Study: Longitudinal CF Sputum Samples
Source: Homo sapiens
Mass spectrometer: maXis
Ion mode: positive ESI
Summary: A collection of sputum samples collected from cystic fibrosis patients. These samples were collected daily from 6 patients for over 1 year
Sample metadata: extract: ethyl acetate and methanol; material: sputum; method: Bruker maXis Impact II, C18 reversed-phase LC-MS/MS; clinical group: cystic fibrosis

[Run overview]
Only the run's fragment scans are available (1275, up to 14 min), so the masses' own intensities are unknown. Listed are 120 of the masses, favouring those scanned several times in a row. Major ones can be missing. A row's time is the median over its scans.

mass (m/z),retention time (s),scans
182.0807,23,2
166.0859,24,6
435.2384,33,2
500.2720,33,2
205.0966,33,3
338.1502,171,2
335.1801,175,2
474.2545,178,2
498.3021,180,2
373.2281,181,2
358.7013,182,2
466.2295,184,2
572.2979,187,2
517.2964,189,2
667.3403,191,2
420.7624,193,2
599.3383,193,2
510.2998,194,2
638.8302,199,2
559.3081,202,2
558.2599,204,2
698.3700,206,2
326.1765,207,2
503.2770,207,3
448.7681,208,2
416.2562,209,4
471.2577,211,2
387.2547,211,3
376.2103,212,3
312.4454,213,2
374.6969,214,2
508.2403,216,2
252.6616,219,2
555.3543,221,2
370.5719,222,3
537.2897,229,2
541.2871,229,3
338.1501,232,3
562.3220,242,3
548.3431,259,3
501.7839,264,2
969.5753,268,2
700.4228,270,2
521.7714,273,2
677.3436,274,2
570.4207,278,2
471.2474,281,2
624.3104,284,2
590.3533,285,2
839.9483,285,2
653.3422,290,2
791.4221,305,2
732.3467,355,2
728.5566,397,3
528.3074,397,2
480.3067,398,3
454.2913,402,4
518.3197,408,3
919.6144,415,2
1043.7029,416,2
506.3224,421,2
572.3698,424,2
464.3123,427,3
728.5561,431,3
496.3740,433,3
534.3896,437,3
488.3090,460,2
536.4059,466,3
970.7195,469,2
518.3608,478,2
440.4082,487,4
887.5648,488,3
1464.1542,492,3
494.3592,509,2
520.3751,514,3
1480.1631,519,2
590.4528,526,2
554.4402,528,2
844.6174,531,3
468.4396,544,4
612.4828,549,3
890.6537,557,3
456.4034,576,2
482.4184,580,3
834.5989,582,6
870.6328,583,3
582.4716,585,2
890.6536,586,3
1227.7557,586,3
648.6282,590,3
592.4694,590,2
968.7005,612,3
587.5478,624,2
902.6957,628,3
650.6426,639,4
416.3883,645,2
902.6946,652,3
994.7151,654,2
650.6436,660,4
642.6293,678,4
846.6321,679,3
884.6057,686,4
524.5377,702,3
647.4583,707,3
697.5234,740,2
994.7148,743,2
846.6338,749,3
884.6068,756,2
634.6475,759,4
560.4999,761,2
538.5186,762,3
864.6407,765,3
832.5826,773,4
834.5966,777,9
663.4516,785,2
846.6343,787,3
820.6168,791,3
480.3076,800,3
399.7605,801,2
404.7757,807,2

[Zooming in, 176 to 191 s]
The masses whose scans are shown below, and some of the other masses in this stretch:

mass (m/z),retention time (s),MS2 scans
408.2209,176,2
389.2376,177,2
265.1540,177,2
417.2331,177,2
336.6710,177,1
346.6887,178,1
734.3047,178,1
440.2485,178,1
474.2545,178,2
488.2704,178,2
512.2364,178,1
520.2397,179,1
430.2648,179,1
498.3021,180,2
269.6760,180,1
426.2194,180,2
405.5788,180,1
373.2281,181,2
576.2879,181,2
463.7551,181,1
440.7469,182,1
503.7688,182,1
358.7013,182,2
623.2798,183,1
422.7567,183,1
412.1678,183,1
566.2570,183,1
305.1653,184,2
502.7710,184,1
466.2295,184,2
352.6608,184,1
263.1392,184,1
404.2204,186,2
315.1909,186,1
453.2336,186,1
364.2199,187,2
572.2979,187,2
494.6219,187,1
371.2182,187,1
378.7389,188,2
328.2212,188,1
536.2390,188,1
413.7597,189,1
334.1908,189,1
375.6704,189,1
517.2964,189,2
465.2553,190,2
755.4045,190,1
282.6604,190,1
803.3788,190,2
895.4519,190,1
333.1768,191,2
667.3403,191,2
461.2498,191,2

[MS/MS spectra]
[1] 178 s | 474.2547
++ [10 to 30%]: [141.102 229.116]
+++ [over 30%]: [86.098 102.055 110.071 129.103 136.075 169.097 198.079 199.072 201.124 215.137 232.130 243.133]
Tentative composition C20H36N5O8+. A better scan would help confirm this.
Annotated peaks: m/z 102.055 C4H8NO2+; m/z 110.071 C5H8N3+; m/z 136.075 C8H10NO+; m/z 141.102 C7H13N2O+; m/z 169.097 C8H13N2O2+; m/z 198.079 C12H10N2O+•; m/z 199.072 C8H11N2O4+; m/z 201.124 C9H17N2O3+; m/z 229.116 C8H15N5O3+•; m/z 243.133 C11H19N2O4+

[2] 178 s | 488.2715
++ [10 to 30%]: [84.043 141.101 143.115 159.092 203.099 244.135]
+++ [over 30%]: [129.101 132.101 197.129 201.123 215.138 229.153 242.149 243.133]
Tentative composition C21H38N5O8+. A better scan would help confirm this.
Annotated peaks: m/z 84.043 C4H6NO+; m/z 129.101 C6H13N2O+; m/z 132.101 C6H14NO2+; m/z 141.101 C7H13N2O+; m/z 197.129 C10H17N2O2+; m/z 201.123 C9H17N2O3+; m/z 215.138 C10H19N2O3+; m/z 242.149 C11H20N3O3+; m/z 243.133 C11H19N2O4+

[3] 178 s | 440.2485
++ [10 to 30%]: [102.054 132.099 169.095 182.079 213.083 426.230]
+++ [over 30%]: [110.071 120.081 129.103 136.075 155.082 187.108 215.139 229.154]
Low-mass fragments fit 120.081 C8H10N+, 110.071 C5H8N3+, 102.054 C4H8NO2+. Commonly read as 120.081 (phenylalanine immonium), 110.071 (histidine immonium), though other structures fit.

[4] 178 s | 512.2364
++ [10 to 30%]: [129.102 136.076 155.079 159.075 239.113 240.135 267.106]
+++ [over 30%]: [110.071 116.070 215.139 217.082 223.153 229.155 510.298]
Low-mass fragments fit 136.076 C8H10NO+, 129.102 C6H13N2O+, 116.070 C5H10NO2+. Commonly read as 136.076 (tyrosine immonium), though other structures fit.

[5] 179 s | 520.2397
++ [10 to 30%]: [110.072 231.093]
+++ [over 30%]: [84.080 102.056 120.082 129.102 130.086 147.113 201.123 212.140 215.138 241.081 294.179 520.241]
Low-mass fragments fit 147.113 C6H15N2O2+, 130.086 C6H12NO2+, 129.102 C6H13N2O+, 84.080 C5H10N+. Commonly read as 84.080 (lysine or pipecolate immonium), though other structures fit.

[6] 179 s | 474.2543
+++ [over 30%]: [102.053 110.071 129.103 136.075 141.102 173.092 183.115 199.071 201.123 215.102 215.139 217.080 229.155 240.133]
Tentative composition C20H36N5O8+. A better scan would help confirm this.
Annotated peaks: m/z 110.071 C5H8N3+; m/z 136.075 C8H10NO+; m/z 141.102 C7H13N2O+; m/z 173.092 C7H13N2O3+; m/z 199.071 C8H11N2O4+; m/z 201.123 C9H17N2O3+; m/z 215.102 C9H15N2O4+; m/z 215.139 C10H19N2O3+; m/z 217.080 C6H11N5O4+•; m/z 229.155 C11H21N2O3+; m/z 240.133 C11H18N3O3+

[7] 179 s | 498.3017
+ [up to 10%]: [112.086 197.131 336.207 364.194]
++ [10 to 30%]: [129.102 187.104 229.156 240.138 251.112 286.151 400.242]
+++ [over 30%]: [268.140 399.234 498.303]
C22H40N7O6+; most likely C22H39N7O6 as [M+H]+. No structure assigned. A better scan would help confirm this.
Possible structures for C22H39N7O6 [M+H]+ (probability): CC(C)CC(NC(=O)C(CCCNC(=N)N)NC(=O)C1CCC(=O)N1)C(=O)NC(C(=O)O)C(C)C (in silico) (0.10); CCC(C)C(NC(=O)C(CCCNC(=N)N)NC(=O)C1CCC(=O)N1)C(=O)NC(C(=O)O)C(C)C (in silico) (0.04); something else (0.86)
Annotated peaks: m/z 112.086 C5H10N3+; m/z 129.102 C6H13N2O+; m/z 229.156 C14H19N3+•; m/z 240.138 C16H18NO+; m/z 251.112 C9H13N7O2+•; m/z 268.140 C11H18N5O3+; m/z 364.194 C12H26N7O6+; m/z 399.234 C17H31N6O5+; m/z 498.303 C22H40N7O6+ precursor

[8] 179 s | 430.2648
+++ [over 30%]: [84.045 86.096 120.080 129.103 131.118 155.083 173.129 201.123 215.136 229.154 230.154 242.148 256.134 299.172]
Low-mass fragments fit 131.118 C6H15N2O+, 120.080 C8H10N+, 86.096 C5H12N+, 84.045 C4H6NO+. Commonly read as 120.080 (phenylalanine immonium), 86.096 (leucine or isoleucine immonium), 84.045 (glutamate or glutamine fragment), though other structures fit.

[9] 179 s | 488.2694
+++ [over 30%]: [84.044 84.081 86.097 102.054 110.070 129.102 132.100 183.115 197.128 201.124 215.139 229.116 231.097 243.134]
C21H38N5O8+; most likely C21H37N5O8 as [M+H]+. No structure assigned. A better scan would help confirm this.
Annotated peaks: m/z 84.044 C4H6NO+; m/z 84.081 C5H10N+; m/z 86.097 C5H12N+; m/z 102.054 C4H8NO2+; m/z 110.070 C5H8N3+; m/z 129.102 C6H13N2O+; m/z 197.128 C10H17N2O2+; m/z 201.124 C9H17N2O3+; m/z 215.139 C10H19N2O3+; m/z 229.116 C8H15N5O3+•; m/z 231.097 C9H15N2O5+; m/z 243.134 C11H19N2O4+

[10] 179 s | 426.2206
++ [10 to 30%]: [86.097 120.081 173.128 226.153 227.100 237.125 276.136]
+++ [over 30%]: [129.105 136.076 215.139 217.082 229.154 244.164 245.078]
Low-mass fragments fit 173.128 C8H17N2O2+, 120.081 C8H10N+. Commonly read as 120.081 (phenylalanine immonium), though other structures fit.

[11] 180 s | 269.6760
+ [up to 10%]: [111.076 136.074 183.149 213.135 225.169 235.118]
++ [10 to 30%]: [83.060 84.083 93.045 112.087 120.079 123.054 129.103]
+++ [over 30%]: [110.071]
Not annotated.

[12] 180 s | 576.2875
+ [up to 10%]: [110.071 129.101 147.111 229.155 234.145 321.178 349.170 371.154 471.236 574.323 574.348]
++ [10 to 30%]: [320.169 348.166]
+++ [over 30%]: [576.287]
Low-mass fragments fit 110.071 C5H8N3+. Commonly read as 110.071 (histidine immonium), though other structures fit.

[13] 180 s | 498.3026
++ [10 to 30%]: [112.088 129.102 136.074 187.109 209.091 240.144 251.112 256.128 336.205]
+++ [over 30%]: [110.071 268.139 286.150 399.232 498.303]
C22H40N7O6+; most likely C22H39N7O6 as [M+H]+. No structure assigned. A better scan would help confirm this.
Possible structures for C22H39N7O6 [M+H]+ (probability): CC(C)CC(NC(=O)C(CCCNC(=N)N)NC(=O)C1CCC(=O)N1)C(=O)NC(C(=O)O)C(C)C (in silico) (0.10); CCC(C)C(NC(=O)C(CCCNC(=N)N)NC(=O)C1CCC(=O)N1)C(=O)NC(C(=O)O)C(C)C (in silico) (0.04); something else (0.86)
Annotated peaks: m/z 110.071 C5H8N3+; m/z 129.102 C6H13N2O+; m/z 209.091 C10H13N2O3+; m/z 240.144 C9H22NO6+; m/z 251.112 C11H15N4O3+; m/z 256.128 C11H18N3O4+; m/z 268.139 C11H18N5O3+; m/z 286.150 C11H20N5O4+; m/z 399.232 C17H31N6O5+; m/z 498.303 C22H40N7O6+ precursor

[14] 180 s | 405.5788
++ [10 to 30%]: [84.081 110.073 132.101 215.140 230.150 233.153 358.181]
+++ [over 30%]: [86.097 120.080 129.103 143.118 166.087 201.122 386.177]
Low-mass fragments fit 120.080 C8H10N+, 86.097 C5H12N+, 84.081 C5H10N+. Commonly read as 120.080 (phenylalanine immonium), 86.097 (leucine or isoleucine immonium), 84.081 (lysine or pipecolate immonium), though other structures fit.

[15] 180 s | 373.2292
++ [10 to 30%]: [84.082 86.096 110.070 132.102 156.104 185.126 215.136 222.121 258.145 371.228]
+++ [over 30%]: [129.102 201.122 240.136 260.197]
Low-mass fragments fit 129.102 C6H13N2O+, 110.070 C5H8N3+, 86.096 C5H12N+. Commonly read as 86.096 (leucine or isoleucine immonium), though other structures fit.

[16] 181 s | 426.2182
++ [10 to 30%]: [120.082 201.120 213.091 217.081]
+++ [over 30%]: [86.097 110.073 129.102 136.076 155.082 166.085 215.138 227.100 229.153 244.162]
Low-mass fragments fit 155.082 C7H11N2O2+, 129.102 C6H13N2O+, 86.097 C5H12N+. Commonly read as 86.097 (leucine or isoleucine immonium), though other structures fit.

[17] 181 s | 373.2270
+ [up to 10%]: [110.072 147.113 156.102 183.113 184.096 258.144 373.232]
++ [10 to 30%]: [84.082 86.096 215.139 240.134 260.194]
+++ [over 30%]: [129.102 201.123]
Low-mass fragments fit 129.102 C6H13N2O+, 86.096 C5H12N+. Commonly read as 86.096 (leucine or isoleucine immonium), though other structures fit.

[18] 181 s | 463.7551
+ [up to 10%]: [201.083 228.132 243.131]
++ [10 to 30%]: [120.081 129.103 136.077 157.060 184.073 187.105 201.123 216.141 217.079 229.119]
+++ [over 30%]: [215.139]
Low-mass fragments fit 157.060 C6H9N2O3+, 120.081 C8H10N+. Commonly read as 120.081 (phenylalanine immonium), though other structures fit.

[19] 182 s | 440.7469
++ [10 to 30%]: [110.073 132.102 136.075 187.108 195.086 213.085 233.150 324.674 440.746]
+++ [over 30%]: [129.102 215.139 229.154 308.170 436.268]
Low-mass fragments fit 136.075 C8H10NO+, 132.102 C6H14NO2+, 129.102 C6H13N2O+. Commonly read as 136.075 (tyrosine immonium), though other structures fit.

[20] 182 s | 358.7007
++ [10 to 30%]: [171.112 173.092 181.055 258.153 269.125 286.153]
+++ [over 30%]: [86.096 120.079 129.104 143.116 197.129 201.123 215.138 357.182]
Low-mass fragments fit 86.096 C5H12N+. Commonly read as 86.096 (leucine or isoleucine immonium), though other structures fit.

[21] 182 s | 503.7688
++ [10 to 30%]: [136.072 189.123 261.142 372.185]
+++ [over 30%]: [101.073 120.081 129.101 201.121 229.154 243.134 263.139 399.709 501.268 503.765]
Low-mass fragments fit 120.081 C8H10N+. Commonly read as 120.081 (phenylalanine immonium), though other structures fit.

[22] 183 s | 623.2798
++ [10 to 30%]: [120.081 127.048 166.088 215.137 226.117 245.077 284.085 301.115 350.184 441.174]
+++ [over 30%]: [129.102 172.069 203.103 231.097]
Low-mass fragments fit 129.102 C6H13N2O+, 120.081 C8H10N+. Commonly read as 120.081 (phenylalanine immonium), though other structures fit.

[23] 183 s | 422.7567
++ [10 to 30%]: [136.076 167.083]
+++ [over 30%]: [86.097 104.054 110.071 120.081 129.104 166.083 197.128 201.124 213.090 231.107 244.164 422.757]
Low-mass fragments fit 136.076 C8H10NO+, 110.071 C5H8N3+. Commonly read as 136.076 (tyrosine immonium), 110.071 (histidine immonium), though other structures fit.

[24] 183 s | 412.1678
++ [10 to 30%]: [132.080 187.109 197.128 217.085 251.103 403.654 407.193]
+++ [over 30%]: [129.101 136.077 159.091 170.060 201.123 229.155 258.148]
Low-mass fragments fit 159.091 C10H11N2+, 132.080 C9H10N+. Commonly read as 159.091 (tryptophan immonium), though other structures fit.

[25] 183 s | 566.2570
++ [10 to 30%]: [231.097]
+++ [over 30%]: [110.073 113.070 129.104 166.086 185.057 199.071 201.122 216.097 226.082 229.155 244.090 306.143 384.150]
Tentative composition C27H37N5NaO7+. Another ion of the same compound would help confirm this.
Annotated peaks: m/z 113.070 C5H9N2O+; m/z 166.086 C9H12NO2+; m/z 185.057 C10H10NaO2+; m/z 199.071 C8H11N2O4+; m/z 201.122 C9H17N2O3+; m/z 216.097 C8H14N3O4+; m/z 226.082 C9H12N3O4+; m/z 229.155 C11H21N2O3+; m/z 231.097 C9H15N2O5+; m/z 244.090 C7H15N3NaO5+; m/z 384.150 C15H22N5O7+

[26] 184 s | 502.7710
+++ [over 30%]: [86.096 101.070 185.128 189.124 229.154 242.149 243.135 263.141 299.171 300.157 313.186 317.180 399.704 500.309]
Low-mass fragments fit 101.070 C4H9N2O+, 86.096 C5H12N+. Commonly read as 86.096 (leucine or isoleucine immonium), though other structures fit.

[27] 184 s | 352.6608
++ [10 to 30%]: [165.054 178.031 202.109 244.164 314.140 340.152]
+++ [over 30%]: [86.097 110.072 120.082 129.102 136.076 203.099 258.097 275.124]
Low-mass fragments fit 136.076 C8H10NO+, 129.102 C6H13N2O+. Commonly read as 136.076 (tyrosine immonium), though other structures fit.

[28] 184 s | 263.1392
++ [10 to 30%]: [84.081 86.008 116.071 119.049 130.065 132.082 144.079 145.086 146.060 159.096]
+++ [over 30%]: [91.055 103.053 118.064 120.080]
C14H19N2O3+; most likely C14H18N2O3 as [M+H]+. No structure assigned. A better scan would help confirm this.
Annotated peaks: m/z 84.081 C5H10N+; m/z 91.055 C7H7+; m/z 103.053 C8H7+; m/z 116.071 C5H10NO2+; m/z 118.064 C8H8N+; m/z 119.049 C8H7O+; m/z 120.080 C8H10N+; m/z 130.065 C9H8N+; m/z 145.086 C7H13O3+; m/z 146.060 C9H8NO+

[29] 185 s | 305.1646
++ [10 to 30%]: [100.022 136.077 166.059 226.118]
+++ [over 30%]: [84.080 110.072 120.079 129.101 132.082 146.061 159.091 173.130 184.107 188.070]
Low-mass fragments fit 159.091 C10H11N2+, 84.080 C5H10N+. Commonly read as 159.091 (tryptophan immonium), 84.080 (lysine or pipecolate immonium), though other structures fit.

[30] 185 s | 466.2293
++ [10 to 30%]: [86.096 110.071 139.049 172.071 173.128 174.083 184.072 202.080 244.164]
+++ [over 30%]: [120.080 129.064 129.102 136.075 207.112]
C21H32N5O7+; most likely C21H31N5O7 as [M+H]+. No structure assigned. A better scan would help confirm this.
Possible structures for C21H31N5O7 [M+H]+ (probability): CC(C)C(NC(=O)C(Cc1ccccc1)NC(=O)C(CO)NC(=O)C(N)CC(N)=O)C(=O)O (in silico) (0.11); something else (0.89)
Annotated peaks: m/z 86.096 C5H12N+; m/z 110.071 C5H8N3+; m/z 120.080 C8H10N+; m/z 129.102 C6H13N2O+; m/z 136.075 C8H10NO+; m/z 172.071 C6H10N3O3+; m/z 173.128 C8H17N2O2+; m/z 207.112 C11H15N2O2+

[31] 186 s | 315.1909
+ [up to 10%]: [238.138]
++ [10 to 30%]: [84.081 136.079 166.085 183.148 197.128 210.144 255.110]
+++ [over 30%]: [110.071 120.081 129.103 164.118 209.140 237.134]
Tentative composition C15H27N2O5+. A better scan would help confirm this.
Annotated peaks: m/z 84.081 C5H10N+; m/z 120.081 C8H10N+; m/z 129.103 C6H13N2O+; m/z 183.148 C10H19N2O+; m/z 197.128 C10H17N2O2+; m/z 209.140 C12H19NO2+•; m/z 255.110 C12H17NO5+•

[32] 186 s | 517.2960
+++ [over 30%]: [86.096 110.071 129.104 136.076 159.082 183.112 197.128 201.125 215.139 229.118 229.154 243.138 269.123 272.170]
C22H41N6O8+; most likely C22H40N6O8 as [M+H]+. No structure assigned. A better scan would help confirm this.
Annotated peaks: m/z 86.096 C5H12N+; m/z 110.071 C5H8N3+; m/z 136.076 C8H10NO+; m/z 183.112 C9H15N2O2+; m/z 197.128 C10H17N2O2+; m/z 201.125 C12H15N3+•; m/z 215.139 C10H19N2O3+; m/z 229.154 C11H21N2O3+; m/z 243.138 C16H19O2+; m/z 272.170 C11H22N5O3+

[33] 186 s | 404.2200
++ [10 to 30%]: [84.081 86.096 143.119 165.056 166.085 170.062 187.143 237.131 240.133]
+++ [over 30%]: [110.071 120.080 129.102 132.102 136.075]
Low-mass fragments fit 136.075 C8H10NO+, 132.102 C6H14NO2+, 129.102 C6H13N2O+, 120.080 C8H10N+, 110.071 C5H8N3+, 86.096 C5H12N+, 84.081 C5H10N+. Commonly read as 136.075 (tyrosine immonium), 120.080 (phenylalanine immonium), 110.071 (histidine immonium), though other structures fit.

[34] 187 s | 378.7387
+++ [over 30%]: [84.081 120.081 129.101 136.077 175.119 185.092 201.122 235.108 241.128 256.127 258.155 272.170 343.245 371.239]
Low-mass fragments fit 120.081 C8H10N+, 84.081 C5H10N+. Commonly read as 120.081 (phenylalanine immonium), 84.081 (lysine or pipecolate immonium), though other structures fit.

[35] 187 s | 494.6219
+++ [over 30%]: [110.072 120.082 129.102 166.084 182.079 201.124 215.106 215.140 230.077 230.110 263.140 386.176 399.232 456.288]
Low-mass fragments fit 129.102 C6H13N2O+.

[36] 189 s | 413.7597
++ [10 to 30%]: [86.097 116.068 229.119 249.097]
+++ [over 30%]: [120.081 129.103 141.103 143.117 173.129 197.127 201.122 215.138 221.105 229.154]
Low-mass fragments fit 129.103 C6H13N2O+, 120.081 C8H10N+, 86.097 C5H12N+. Commonly read as 120.081 (phenylalanine immonium), 86.097 (leucine or isoleucine immonium), though other structures fit.

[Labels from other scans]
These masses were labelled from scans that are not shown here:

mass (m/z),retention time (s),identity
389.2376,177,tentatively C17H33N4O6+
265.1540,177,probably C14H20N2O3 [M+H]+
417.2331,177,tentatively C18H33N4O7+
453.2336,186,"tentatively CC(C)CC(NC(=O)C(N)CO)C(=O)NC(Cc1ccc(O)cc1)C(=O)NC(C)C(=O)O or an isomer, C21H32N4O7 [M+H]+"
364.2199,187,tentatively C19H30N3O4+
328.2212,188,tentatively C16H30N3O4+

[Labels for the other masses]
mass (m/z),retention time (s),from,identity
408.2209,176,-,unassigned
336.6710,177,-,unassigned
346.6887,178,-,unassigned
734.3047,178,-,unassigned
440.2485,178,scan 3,unassigned
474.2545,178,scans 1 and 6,tentatively C20H36N5O8+
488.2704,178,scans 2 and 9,probably C21H37N5O8 [M+H]+
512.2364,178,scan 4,unassigned
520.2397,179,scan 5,unassigned
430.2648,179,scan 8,unassigned
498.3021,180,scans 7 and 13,probably C22H39N7O6 [M+H]+
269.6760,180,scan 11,unassigned
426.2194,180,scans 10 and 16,unassigned
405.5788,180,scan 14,unassigned
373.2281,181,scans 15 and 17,unassigned
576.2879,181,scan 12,unassigned
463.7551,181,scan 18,unassigned
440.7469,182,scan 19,unassigned
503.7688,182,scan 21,unassigned
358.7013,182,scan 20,unassigned
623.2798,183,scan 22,unassigned
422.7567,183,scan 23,unassigned
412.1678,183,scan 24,unassigned
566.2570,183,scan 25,tentatively C27H37N5NaO7+
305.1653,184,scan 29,unassigned
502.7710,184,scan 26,unassigned
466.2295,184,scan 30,probably C21H31N5O7 [M+H]+
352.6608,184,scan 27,unassigned
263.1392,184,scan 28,probably C14H18N2O3 [M+H]+
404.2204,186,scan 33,unassigned
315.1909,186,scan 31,tentatively C15H27N2O5+
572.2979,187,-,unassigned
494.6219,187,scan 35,unassigned
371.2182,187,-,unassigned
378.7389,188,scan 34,unassigned
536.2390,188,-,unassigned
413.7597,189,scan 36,unassigned
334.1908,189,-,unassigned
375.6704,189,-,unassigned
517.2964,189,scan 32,probably C22H40N6O8 [M+H]+
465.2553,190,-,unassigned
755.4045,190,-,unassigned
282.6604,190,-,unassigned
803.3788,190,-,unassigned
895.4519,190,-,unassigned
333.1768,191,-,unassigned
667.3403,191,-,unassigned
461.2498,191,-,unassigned